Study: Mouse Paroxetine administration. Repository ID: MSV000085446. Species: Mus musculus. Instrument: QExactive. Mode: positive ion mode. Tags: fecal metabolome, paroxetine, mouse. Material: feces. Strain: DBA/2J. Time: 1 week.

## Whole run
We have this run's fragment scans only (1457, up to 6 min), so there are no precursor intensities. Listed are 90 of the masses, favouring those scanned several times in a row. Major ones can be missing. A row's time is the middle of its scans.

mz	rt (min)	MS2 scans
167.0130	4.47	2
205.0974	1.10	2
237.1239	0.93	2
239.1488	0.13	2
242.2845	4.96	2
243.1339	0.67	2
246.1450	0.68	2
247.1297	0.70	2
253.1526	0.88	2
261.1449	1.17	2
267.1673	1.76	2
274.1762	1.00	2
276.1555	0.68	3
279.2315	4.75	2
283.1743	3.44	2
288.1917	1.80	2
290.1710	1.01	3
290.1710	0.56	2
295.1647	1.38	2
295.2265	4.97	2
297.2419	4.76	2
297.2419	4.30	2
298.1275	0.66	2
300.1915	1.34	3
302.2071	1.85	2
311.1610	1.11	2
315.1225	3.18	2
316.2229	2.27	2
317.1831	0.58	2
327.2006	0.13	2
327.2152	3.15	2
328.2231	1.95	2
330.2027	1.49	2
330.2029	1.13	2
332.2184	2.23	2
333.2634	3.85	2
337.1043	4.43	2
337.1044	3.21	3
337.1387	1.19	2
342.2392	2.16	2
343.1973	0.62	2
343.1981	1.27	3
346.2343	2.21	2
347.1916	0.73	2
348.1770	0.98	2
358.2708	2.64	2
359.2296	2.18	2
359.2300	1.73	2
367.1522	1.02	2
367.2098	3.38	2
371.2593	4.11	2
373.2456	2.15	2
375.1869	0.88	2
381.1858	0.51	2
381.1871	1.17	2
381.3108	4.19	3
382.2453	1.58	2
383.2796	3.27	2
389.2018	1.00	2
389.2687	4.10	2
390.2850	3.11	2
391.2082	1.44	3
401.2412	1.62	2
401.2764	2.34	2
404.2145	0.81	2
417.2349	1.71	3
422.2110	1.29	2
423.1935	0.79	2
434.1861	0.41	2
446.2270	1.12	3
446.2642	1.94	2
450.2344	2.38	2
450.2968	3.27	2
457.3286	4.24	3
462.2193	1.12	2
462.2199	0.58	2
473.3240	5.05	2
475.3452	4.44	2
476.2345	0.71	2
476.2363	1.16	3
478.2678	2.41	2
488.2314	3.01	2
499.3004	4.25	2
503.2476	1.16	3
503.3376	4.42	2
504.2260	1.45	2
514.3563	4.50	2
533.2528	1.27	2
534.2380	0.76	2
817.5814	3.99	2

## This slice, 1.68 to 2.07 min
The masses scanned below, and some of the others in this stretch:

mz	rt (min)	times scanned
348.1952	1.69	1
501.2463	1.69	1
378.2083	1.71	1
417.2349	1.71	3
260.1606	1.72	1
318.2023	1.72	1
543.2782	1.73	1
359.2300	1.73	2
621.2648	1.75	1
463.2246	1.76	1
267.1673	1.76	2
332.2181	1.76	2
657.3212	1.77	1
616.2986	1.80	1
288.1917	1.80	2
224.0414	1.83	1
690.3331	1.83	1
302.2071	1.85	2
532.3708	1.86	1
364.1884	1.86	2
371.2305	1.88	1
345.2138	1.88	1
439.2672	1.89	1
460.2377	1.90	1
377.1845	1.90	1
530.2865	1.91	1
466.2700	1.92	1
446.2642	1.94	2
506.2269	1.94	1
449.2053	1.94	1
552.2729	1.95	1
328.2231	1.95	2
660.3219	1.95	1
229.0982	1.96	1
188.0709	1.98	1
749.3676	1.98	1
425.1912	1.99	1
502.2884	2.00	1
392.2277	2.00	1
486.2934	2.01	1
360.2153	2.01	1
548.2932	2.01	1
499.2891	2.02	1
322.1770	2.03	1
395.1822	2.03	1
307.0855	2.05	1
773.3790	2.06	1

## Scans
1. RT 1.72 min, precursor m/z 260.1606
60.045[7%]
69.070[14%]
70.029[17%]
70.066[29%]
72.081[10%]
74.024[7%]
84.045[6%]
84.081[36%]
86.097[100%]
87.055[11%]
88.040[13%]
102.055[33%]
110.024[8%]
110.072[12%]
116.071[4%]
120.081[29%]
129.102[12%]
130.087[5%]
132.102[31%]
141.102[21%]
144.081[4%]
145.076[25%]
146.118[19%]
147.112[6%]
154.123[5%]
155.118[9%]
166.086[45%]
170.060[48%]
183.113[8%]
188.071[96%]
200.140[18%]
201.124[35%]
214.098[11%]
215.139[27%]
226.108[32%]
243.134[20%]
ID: Ion formula probably C11H22N3O4+. Confidence 0.50.
Peak formulas, by exact mass: 60.045: C2H6NO+; 69.070: C5H9+; 70.029: C3H4NO+; 70.066: C4H8N+; 72.081: C4H10N+; 74.024: C2H4NO2+; 84.045: C4H6NO+; 84.081: C5H10N+; 86.097: C5H12N+; 87.055: C3H7N2O+; 88.040: C3H6NO2+; 102.055: C4H8NO2+; 110.024: C5H4NO2+; 110.072: C5H8N3+; 116.071: C5H10NO2+; 129.102: C6H13N2O+; 130.087: C6H12NO2+; 132.102: C6H14NO2+; 141.102: C7H13N2O+; 144.081: C10H10N+; 145.076: C9H9N2+; 146.118: C7H16NO2+; 147.112: C6H15N2O2+; 154.123: C9H16NO+; 155.118: C8H15N2O+; 166.086: C9H12NO2+; 183.113: C9H15N2O2+; 200.140: C9H18N3O2+; 201.124: C9H17N2O3+; 215.139: C10H19N2O3+; 243.134: C11H19N2O4+

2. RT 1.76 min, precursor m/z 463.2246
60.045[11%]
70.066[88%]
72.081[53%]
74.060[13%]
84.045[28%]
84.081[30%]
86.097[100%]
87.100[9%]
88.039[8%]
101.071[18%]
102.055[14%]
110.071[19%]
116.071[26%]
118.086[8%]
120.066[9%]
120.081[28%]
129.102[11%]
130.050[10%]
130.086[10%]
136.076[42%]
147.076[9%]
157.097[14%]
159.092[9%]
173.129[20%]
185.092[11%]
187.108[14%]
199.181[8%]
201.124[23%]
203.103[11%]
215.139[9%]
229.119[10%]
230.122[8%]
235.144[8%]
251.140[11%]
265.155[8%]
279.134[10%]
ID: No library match. Formula: undetermined. By mass alone: 159.092 C10H11N2+, 147.076 C5H11N2O3+, 130.050 C5H8NO3+, 118.086 C5H12NO2+, 116.071 C5H10NO2+, 102.055 C4H8NO2+, 101.071 C4H9N2O+, 88.039 C3H6NO2+, 86.097 C5H12N+, 84.081 C5H10N+, 84.045 C4H6NO+, 74.060 C3H8NO+, 72.081 C4H10N+, 70.066 C4H8N+, 60.045 C2H6NO+.

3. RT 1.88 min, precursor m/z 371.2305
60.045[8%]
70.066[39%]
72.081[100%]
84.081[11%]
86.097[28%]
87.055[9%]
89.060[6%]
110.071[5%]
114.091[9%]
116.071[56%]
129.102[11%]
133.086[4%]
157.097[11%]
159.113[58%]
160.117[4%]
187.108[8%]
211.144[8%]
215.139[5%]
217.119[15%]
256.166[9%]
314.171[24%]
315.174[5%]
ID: Ion C17H31N4O5+, likely [M+H]+ of C17H30N4O5; structure open. Confidence 0.94. Class: Polypeptides.
Possible structures for C17H30N4O5 [M+H]+ (probability): CC(C)C(N)C(=O)NCC(=O)NC(C(=O)N1CCCC1C(=O)O)C(C)C (in silico): 16%; CC(C)C(NC(=O)CN)C(=O)NC(C(=O)N1CCCC1C(=O)O)C(C)C (in silico): 4%; other: 80%
Peak formulas, by exact mass: 60.045: C2H6NO+; 70.066: C4H8N+; 72.081: C4H10N+; 84.081: C5H10N+; 86.097: C5H12N+; 87.055: C3H7N2O+; 110.071: C5H8N3+; 114.091: C6H12NO+; 116.071: C5H10NO2+; 129.102: C6H13N2O+; 157.097: C7H13N2O2+; 159.113: C7H15N2O2+; 187.108: C8H15N2O3+; 211.144: C11H19N2O2+; 215.139: C10H19N2O3+; 217.119: C9H17N2O4+; 256.166: C12H22N3O3+; 314.171: C14H24N3O5+

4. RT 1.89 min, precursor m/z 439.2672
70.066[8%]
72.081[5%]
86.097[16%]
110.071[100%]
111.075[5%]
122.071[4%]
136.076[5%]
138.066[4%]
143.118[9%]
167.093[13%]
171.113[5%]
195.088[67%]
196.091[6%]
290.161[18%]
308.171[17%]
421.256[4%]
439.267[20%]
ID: Ion C20H35N6O5+, likely [M+H]+ of C20H34N6O5; structure open. Confidence 0.99. Class: Polypeptides.
Peak formulas, by exact mass: 70.066: C4H8N+; 72.081: C4H10N+; 86.097: C5H12N+; 110.071: C5H8N3+; 122.071: C6H8N3+; 136.076: C8H10NO+; 138.066: C6H8N3O+; 143.118: C7H15N2O+; 167.093: C7H11N4O+; 171.113: C8H15N2O2+; 195.088: C8H11N4O2+; 290.161: C14H20N5O2+; 308.171: C14H22N5O3+; 421.256: C20H33N6O4+; 439.267: C20H35N6O5+ (precursor)

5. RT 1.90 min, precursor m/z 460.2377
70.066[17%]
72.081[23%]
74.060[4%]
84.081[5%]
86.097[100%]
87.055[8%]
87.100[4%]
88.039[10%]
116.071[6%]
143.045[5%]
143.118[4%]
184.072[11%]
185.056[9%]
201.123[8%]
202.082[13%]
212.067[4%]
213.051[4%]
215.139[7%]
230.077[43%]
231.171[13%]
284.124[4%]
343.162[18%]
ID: Ion C19H34N5O8+, likely [M+H]+ of C19H33N5O8; structure open. Confidence 0.98. Class: Polypeptides.
Peak formulas, by exact mass: 70.066: C4H8N+; 72.081: C4H10N+; 74.060: C3H8NO+; 84.081: C5H10N+; 86.097: C5H12N+; 87.055: C3H7N2O+; 88.039: C3H6NO2+; 116.071: C5H10NO2+; 143.045: C5H7N2O3+; 143.118: C7H15N2O+; 184.072: C7H10N3O3+; 185.056: C7H9N2O4+; 201.123: C9H17N2O3+; 202.082: C7H12N3O4+; 212.067: C8H10N3O4+; 213.051: C8H9N2O5+; 215.139: C10H19N2O3+; 230.077: C8H12N3O5+; 231.171: C11H23N2O3+; 284.124: C12H18N3O5+; 343.162: C14H23N4O6+

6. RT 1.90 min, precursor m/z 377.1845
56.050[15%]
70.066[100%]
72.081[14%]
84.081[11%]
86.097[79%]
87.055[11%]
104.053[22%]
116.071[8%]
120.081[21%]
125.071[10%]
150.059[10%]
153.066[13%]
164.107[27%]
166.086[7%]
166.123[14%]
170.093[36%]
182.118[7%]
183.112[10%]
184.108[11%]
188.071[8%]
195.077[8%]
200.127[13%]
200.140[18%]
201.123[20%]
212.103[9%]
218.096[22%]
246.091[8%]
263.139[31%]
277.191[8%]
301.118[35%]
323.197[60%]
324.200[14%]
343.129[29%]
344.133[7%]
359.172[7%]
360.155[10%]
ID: Ion C15H29N4O5S+, likely [M+H]+ of C15H28N4O5S; structure open. Confidence 0.91.
Peak formulas, by exact mass: 56.050: C3H6N+; 70.066: C4H8N+; 72.081: C4H10N+; 84.081: C5H10N+; 86.097: C5H12N+; 87.055: C3H7N2O+; 104.053: C4H10NS+; 116.071: C5H10NO2+; 125.071: C6H9N2O+; 150.059: C5H12NO2S+; 153.066: C7H9N2O2+; 164.107: C10H14NO+; 166.086: C9H12NO2+; 166.123: C10H16NO+; 170.093: C7H12N3O2+; 182.118: C10H16NO2+; 183.112: C9H15N2O2+; 184.108: C8H14N3O2+; 188.071: C11H10NO2+; 195.077: C9H11N2O3+; 200.140: C9H18N3O2+; 201.123: C9H17N2O3+; 212.103: C9H14N3O3+; 218.096: C8H16N3O2S+; 246.091: C9H16N3O3S+; 263.139: C14H19N2O3+

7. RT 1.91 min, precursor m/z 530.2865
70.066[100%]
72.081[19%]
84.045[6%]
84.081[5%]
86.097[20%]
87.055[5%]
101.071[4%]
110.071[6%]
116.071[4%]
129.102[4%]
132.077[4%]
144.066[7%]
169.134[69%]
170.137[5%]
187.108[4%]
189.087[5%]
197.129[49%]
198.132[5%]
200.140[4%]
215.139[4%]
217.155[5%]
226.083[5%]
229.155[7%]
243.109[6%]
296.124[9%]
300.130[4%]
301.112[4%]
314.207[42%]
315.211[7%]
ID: Ion C23H40N5O9+, likely [M+H]+ of C23H39N5O9; structure open. Confidence 0.95. Class: Polypeptides.
Peak formulas, by exact mass: 70.066: C4H8N+; 72.081: C4H10N+; 84.045: C4H6NO+; 84.081: C5H10N+; 86.097: C5H12N+; 87.055: C3H7N2O+; 101.071: C4H9N2O+; 110.071: C5H8N3+; 116.071: C5H10NO2+; 129.102: C6H13N2O+; 132.077: C4H10N3O2+; 144.066: C6H10NO3+; 169.134: C9H17N2O+; 187.108: C8H15N2O3+; 189.087: C7H13N2O4+; 197.129: C10H17N2O2+; 200.140: C9H18N3O2+; 215.139: C10H19N2O3+; 217.155: C10H21N2O3+; 226.083: C9H12N3O4+; 229.155: C11H21N2O3+; 296.124: C13H18N3O5+; 314.207: C15H28N3O4+

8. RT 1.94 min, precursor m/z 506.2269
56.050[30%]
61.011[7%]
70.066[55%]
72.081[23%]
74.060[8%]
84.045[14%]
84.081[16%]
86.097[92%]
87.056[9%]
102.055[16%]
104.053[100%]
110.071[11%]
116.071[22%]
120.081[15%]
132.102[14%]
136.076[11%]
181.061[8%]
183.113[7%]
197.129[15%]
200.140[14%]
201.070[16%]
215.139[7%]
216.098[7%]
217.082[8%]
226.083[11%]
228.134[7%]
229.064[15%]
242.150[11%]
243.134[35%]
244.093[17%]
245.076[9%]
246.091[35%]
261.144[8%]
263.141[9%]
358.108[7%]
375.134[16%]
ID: Ion C20H36N5O8S+, likely [M+H]+ of C20H35N5O8S; structure open. Confidence 0.96. Class: Polypeptides.
Possible structures for C20H35N5O8S [M+H]+ (probability): CCC(C)C(NC(=O)C(CCC(=O)O)NC(=O)C(CC(N)=O)NC(=O)C(N)CCSC)C(=O)O (in silico): 9%; CSCCC(N)C(=O)NC(CC(N)=O)C(=O)NC(CCC(=O)O)C(=O)NC(CC(C)C)C(=O)O (in silico): 6%; other: 85%
Peak formulas, by exact mass: 56.050: C3H6N+; 61.011: C2H5S+; 70.066: C4H8N+; 72.081: C4H10N+; 74.060: C3H8NO+; 84.045: C4H6NO+; 84.081: C5H10N+; 86.097: C5H12N+; 87.056: C3H7N2O+; 102.055: C4H8NO2+; 104.053: C4H10NS+; 110.071: C5H8N3+; 116.071: C5H10NO2+; 132.102: C6H14NO2+; 136.076: C8H10NO+; 181.061: C8H9N2O3+; 183.113: C9H15N2O2+; 197.129: C10H17N2O2+; 200.140: C9H18N3O2+; 215.139: C10H19N2O3+; 216.098: C8H14N3O4+; 217.082: C8H13N2O5+; 226.083: C9H12N3O4+; 228.134: C10H18N3O3+; 242.150: C11H20N3O3+; 243.134: C11H19N2O4+; 244.093: C9H14N3O5+; 261.144: C11H21N2O5+; 358.108: C14H20N3O6S+; 375.134: C14H23N4O6S+

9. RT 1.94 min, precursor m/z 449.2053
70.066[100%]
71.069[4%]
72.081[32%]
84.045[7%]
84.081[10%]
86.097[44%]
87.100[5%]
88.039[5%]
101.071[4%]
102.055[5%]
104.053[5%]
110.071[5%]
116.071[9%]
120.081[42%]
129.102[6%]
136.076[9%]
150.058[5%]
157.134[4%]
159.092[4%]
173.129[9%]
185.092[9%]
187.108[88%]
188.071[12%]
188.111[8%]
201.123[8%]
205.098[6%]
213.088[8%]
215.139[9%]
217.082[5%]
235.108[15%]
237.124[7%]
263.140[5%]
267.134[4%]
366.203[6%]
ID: Ion C21H29N4O7+, likely [M+H]+ of C21H28N4O7; structure open. Confidence 0.99.
Possible structures for C21H28N4O7 [M+H]+ (probability): CC(NC(=O)C1CCCN1C(=O)C(Cc1ccccc1)NC(=O)C(N)CC(=O)O)C(=O)O (in silico): 12%; other: 88%
Peak formulas, by exact mass: 70.066: C4H8N+; 72.081: C4H10N+; 84.045: C4H6NO+; 84.081: C5H10N+; 86.097: C5H12N+; 88.039: C3H6NO2+; 101.071: C4H9N2O+; 102.055: C4H8NO2+; 110.071: C5H8N3+; 116.071: C5H10NO2+; 129.102: C6H13N2O+; 136.076: C8H10NO+; 157.134: C8H17N2O+; 159.092: C10H11N2+; 173.129: C8H17N2O2+; 185.092: C8H13N2O3+; 187.108: C8H15N2O3+; 188.071: C11H10NO2+; 201.123: C9H17N2O3+; 205.098: C11H13N2O2+; 213.088: C9H13N2O4+; 215.139: C10H19N2O3+; 217.082: C8H13N2O5+; 235.108: C12H15N2O3+; 237.124: C12H17N2O3+; 263.140: C14H19N2O3+; 267.134: C13H19N2O4+; 366.203: C18H28N3O5+

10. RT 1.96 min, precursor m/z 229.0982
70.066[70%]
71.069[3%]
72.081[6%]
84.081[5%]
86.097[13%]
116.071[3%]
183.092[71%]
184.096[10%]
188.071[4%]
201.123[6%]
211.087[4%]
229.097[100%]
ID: Composition C13H13N2O2+; not identified further. Confidence 0.96.
Peak formulas, by exact mass: 70.066: C4H8N+; 183.092: C12H11N2+; 188.071: C11H10NO2+; 211.087: C13H11N2O+; 229.097: C13H13N2O2+ (precursor)

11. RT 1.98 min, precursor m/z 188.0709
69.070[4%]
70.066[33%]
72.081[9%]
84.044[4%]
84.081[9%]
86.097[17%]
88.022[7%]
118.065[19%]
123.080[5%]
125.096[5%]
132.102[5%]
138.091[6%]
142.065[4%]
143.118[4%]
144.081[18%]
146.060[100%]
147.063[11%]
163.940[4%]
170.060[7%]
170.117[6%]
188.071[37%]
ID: Composition C11H10NO2+; not identified further. Confidence 1.00.
Peak formulas, by exact mass: 84.044: C4H6NO+; 118.065: C8H8N+; 142.065: C10H8N+; 144.081: C10H10N+; 146.060: C9H8NO+; 170.060: C11H8NO+; 188.071: C11H10NO2+ (precursor)

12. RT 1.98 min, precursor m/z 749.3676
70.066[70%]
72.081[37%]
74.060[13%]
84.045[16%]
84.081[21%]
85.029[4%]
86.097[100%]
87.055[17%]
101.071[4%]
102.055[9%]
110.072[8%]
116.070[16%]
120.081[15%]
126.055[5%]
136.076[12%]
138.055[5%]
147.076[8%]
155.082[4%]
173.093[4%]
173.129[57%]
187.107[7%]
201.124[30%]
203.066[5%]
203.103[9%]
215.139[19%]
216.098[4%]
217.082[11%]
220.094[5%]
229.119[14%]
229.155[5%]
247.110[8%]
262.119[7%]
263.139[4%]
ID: Precursor ion composition C29H57N4O18+; no structure assigned.
Peak formulas, by exact mass: 70.066: C4H8N+; 72.081: C4H10N+; 74.060: C3H8NO+; 84.045: C4H6NO+; 84.081: C5H10N+; 85.029: C4H5O2+; 86.097: C5H12N+; 87.055: C3H7N2O+; 101.071: C4H9N2O+; 102.055: C4H8NO2+; 110.072: C5H8N3+; 116.070: C5H10NO2+; 126.055: C6H8NO2+; 136.076: C8H10NO+; 138.055: C7H8NO2+; 147.076: C5H11N2O3+; 155.082: C7H11N2O2+; 173.093: C7H13N2O3+; 173.129: C8H17N2O2+; 187.107: C8H15N2O3+; 201.124: C9H17N2O3+; 203.066: C7H11N2O5+; 203.103: C8H15N2O4+; 215.139: C10H19N2O3+; 216.098: C8H14N3O4+; 217.082: C8H13N2O5+; 220.094: C7H14N3O5+; 229.119: C10H17N2O4+; 229.155: C11H21N2O3+; 262.119: C13H16N3O3+; 263.139: C14H19N2O3+

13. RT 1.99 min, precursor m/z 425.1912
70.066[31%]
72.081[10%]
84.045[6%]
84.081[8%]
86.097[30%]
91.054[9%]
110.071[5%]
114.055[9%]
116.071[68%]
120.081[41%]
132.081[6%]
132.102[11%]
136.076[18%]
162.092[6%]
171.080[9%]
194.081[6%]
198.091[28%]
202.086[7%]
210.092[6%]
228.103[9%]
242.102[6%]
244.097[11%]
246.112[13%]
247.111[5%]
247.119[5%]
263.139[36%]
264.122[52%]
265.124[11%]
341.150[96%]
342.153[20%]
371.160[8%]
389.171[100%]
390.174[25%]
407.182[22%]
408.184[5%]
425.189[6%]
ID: Ion C20H29N2O8+, likely [M+H]+ of C20H28N2O8; structure open. Confidence 0.94.
Possible structures for C20H28N2O8 [M+H]+ (probability): O=C(CNC(Cc1ccccc1)C(=O)N1CCCC1C(=O)O)C(O)C(O)C(O)CO (in silico): 13%; O=C(O)C1CCCN1C(=O)C(Cc1ccccc1)NCC1(O)OC(CO)C(O)C1O (in silico): 4%; other: 83%
Peak formulas, by exact mass: 70.066: C4H8N+; 72.081: C4H10N+; 84.045: C4H6NO+; 84.081: C5H10N+; 86.097: C5H12N+; 91.054: C7H7+; 114.055: C5H8NO2+; 116.071: C5H10NO2+; 132.081: C9H10N+; 132.102: C6H14NO2+; 136.076: C8H10NO+; 162.092: C10H12NO+; 171.080: C12H11O+; 194.081: C10H12NO3+; 198.091: C13H12NO+; 202.086: C12H12NO2+; 210.092: C14H12NO+; 228.103: C14H14NO2+; 242.102: C11H16NO5+; 244.097: C14H14NO3+; 246.112: C14H16NO3+; 247.111: C18H15O+; 247.119: C11H19O6+; 263.139: C14H19N2O3+; 264.122: C14H18NO4+; 341.150: C19H21N2O4+; 371.160: C20H23N2O5+; 389.171: C20H25N2O6+; 407.182: C20H27N2O7+; 425.189: C20H29N2O8+ (precursor)

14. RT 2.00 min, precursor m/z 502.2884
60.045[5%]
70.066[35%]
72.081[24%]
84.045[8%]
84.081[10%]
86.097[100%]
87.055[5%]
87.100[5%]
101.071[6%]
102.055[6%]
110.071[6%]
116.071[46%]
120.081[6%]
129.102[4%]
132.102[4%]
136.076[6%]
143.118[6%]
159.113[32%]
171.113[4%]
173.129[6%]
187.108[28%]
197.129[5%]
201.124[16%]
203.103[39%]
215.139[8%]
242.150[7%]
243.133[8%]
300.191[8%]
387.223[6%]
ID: Ion C22H40N5O8+, likely [M+H]+ of C22H39N5O8; structure open. Confidence 0.99.
Peak formulas, by exact mass: 60.045: C2H6NO+; 70.066: C4H8N+; 72.081: C4H10N+; 84.045: C4H6NO+; 84.081: C5H10N+; 86.097: C5H12N+; 87.055: C3H7N2O+; 101.071: C4H9N2O+; 102.055: C4H8NO2+; 110.071: C5H8N3+; 116.071: C5H10NO2+; 129.102: C6H13N2O+; 132.102: C6H14NO2+; 136.076: C8H10NO+; 143.118: C7H15N2O+; 159.113: C7H15N2O2+; 171.113: C8H15N2O2+; 173.129: C8H17N2O2+; 187.108: C8H15N2O3+; 197.129: C10H17N2O2+; 201.124: C9H17N2O3+; 203.103: C8H15N2O4+; 215.139: C10H19N2O3+; 242.150: C11H20N3O3+; 243.133: C11H19N2O4+; 300.191: C14H26N3O4+; 387.223: C17H31N4O6+

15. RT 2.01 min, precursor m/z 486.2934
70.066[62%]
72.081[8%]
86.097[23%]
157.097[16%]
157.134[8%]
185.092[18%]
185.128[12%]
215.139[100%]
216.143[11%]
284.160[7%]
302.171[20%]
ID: Ion C22H40N5O7+, likely [M+H]+ of C22H39N5O7; structure open. Confidence 1.00. Class: Polypeptides.
Possible structures for C22H39N5O7 [M+H]+ (probability): CC(C)CC(NC(=O)C(C)N)C(=O)NC(CO)C(=O)N1CCCC1C(=O)NC(C(=O)O)C(C)C (in silico): 6%; CC(C)CC(N)C(=O)NC(C)C(=O)NC(CO)C(=O)N1CCCC1C(=O)NC(C(=O)O)C(C)C (in silico): 6%; other: 88%
Peak formulas, by exact mass: 70.066: C4H8N+; 72.081: C4H10N+; 86.097: C5H12N+; 157.097: C7H13N2O2+; 157.134: C8H17N2O+; 185.092: C8H13N2O3+; 185.128: C9H17N2O2+; 215.139: C10H19N2O3+; 284.160: C13H22N3O4+; 302.171: C13H24N3O5+

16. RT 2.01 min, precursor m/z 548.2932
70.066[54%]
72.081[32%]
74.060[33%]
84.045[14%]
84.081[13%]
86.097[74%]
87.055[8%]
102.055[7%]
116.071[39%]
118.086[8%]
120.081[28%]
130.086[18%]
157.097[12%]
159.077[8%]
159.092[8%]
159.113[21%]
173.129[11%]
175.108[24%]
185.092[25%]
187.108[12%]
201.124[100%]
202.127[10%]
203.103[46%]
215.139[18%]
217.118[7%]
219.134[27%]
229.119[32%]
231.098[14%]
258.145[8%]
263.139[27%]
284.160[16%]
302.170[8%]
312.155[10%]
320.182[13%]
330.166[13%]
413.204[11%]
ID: Ion C23H42N5O10+, likely [M+H]+ of C23H41N5O10; structure open. Confidence 0.98.
Peak formulas, by exact mass: 70.066: C4H8N+; 72.081: C4H10N+; 74.060: C3H8NO+; 84.045: C4H6NO+; 84.081: C5H10N+; 86.097: C5H12N+; 87.055: C3H7N2O+; 102.055: C4H8NO2+; 116.071: C5H10NO2+; 118.086: C5H12NO2+; 130.086: C6H12NO2+; 157.097: C7H13N2O2+; 159.077: C6H11N2O3+; 159.092: C10H11N2+; 159.113: C7H15N2O2+; 173.129: C8H17N2O2+; 175.108: C7H15N2O3+; 185.092: C8H13N2O3+; 187.108: C8H15N2O3+; 201.124: C9H17N2O3+; 203.103: C8H15N2O4+; 215.139: C10H19N2O3+; 217.118: C9H17N2O4+; 219.134: C9H19N2O4+; 229.119: C10H17N2O4+; 231.098: C9H15N2O5+; 258.145: C11H20N3O4+; 263.139: C14H19N2O3+; 284.160: C13H22N3O4+; 302.170: C13H24N3O5+; 312.155: C14H22N3O5+; 320.182: C13H26N3O6+; 330.166: C14H24N3O6+; 413.204: C18H29N4O7+

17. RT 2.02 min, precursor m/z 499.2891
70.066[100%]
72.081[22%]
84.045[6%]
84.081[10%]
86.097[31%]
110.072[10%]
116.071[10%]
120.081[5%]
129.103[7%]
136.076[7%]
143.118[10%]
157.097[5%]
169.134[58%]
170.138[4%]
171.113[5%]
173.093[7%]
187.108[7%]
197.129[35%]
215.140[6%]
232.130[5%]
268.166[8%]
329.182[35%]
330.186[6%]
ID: Ion C22H39N6O7+, likely [M+H]+ of C22H38N6O7; structure open. A better scan would help confirm this. Confidence 0.72.
Peak formulas, by exact mass: 70.066: C4H8N+; 72.081: C4H10N+; 84.045: C4H6NO+; 84.081: C5H10N+; 86.097: C5H12N+; 110.072: C5H8N3+; 116.071: C5H10NO2+; 129.103: C6H13N2O+; 136.076: C8H10NO+; 143.118: C7H15N2O+; 157.097: C7H13N2O2+; 169.134: C9H17N2O+; 171.113: C8H15N2O2+; 173.093: C7H13N2O3+; 187.108: C8H15N2O3+; 197.129: C10H17N2O2+; 215.140: C10H19N2O3+; 232.130: C9H18N3O4+; 268.166: C13H22N3O3+; 329.182: C14H25N4O5+

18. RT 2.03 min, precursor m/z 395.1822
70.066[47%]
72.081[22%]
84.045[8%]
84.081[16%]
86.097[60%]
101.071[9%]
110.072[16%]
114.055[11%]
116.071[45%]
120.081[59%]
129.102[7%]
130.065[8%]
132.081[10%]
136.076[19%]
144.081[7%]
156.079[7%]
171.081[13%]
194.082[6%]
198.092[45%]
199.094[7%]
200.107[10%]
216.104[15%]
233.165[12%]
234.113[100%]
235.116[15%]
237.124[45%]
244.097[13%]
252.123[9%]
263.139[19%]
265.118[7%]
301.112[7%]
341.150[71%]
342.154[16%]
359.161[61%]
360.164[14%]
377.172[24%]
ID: Ion C19H27N2O7+, likely [M+H]+ of C19H26N2O7; structure open. Confidence 0.91. Class: Carboxylic acids and derivatives.
Peak formulas, by exact mass: 70.066: C4H8N+; 72.081: C4H10N+; 84.045: C4H6NO+; 84.081: C5H10N+; 86.097: C5H12N+; 101.071: C4H9N2O+; 114.055: C5H8NO2+; 116.071: C5H10NO2+; 129.102: C6H13N2O+; 130.065: C9H8N+; 132.081: C9H10N+; 136.076: C8H10NO+; 144.081: C10H10N+; 171.081: C12H11O+; 194.082: C10H12NO3+; 198.092: C13H12NO+; 200.107: C13H14NO+; 233.165: C14H21N2O+; 234.113: C13H16NO3+; 237.124: C12H17N2O3+; 244.097: C14H14NO3+; 252.123: C13H18NO4+; 263.139: C14H19N2O3+; 265.118: C13H17N2O4+; 341.150: C19H21N2O4+; 359.161: C19H23N2O5+; 377.172: C19H25N2O6+

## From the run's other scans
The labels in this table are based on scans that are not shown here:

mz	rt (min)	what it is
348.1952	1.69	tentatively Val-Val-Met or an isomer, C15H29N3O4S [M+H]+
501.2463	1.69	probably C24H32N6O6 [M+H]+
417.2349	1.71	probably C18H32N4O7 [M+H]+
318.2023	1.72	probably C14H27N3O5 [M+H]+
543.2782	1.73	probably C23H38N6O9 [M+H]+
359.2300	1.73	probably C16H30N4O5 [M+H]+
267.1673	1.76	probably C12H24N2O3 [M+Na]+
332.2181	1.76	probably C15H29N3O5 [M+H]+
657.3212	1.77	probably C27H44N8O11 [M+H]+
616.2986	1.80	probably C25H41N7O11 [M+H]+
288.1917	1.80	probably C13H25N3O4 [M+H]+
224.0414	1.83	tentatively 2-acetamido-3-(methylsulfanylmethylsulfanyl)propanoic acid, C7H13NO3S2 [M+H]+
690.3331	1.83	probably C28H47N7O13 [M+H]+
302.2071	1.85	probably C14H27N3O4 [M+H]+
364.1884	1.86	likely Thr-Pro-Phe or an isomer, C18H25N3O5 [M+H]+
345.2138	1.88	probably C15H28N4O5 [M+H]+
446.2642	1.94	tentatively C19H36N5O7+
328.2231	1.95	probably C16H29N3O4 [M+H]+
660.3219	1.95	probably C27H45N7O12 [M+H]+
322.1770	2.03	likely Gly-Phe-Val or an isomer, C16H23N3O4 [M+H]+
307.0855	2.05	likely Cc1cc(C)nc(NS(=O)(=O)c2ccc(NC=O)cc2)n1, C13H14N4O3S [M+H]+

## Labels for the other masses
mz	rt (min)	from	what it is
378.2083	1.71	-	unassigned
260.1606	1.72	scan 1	tentatively C11H22N3O4+
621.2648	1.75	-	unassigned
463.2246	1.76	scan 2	unassigned
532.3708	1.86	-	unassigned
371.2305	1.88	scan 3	probably C17H30N4O5 [M+H]+
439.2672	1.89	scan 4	probably C20H34N6O5 [M+H]+
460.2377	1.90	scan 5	probably C19H33N5O8 [M+H]+
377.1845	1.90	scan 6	probably C15H28N4O5S [M+H]+
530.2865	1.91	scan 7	probably C23H39N5O9 [M+H]+
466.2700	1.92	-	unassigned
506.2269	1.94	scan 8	probably C20H35N5O8S [M+H]+
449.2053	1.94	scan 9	probably C21H28N4O7 [M+H]+
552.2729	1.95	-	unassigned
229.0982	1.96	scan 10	C13H13N2O2+
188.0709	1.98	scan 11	C11H10NO2+
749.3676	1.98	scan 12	C29H57N4O18+
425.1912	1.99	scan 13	probably C20H28N2O8 [M+H]+
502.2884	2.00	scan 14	probably C22H39N5O8 [M+H]+
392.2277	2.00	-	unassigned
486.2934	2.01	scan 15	probably C22H39N5O7 [M+H]+
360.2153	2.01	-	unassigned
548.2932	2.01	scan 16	probably C23H41N5O10 [M+H]+
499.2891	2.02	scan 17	probably C22H38N6O7 [M+H]+
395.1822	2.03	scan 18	probably C19H26N2O7 [M+H]+
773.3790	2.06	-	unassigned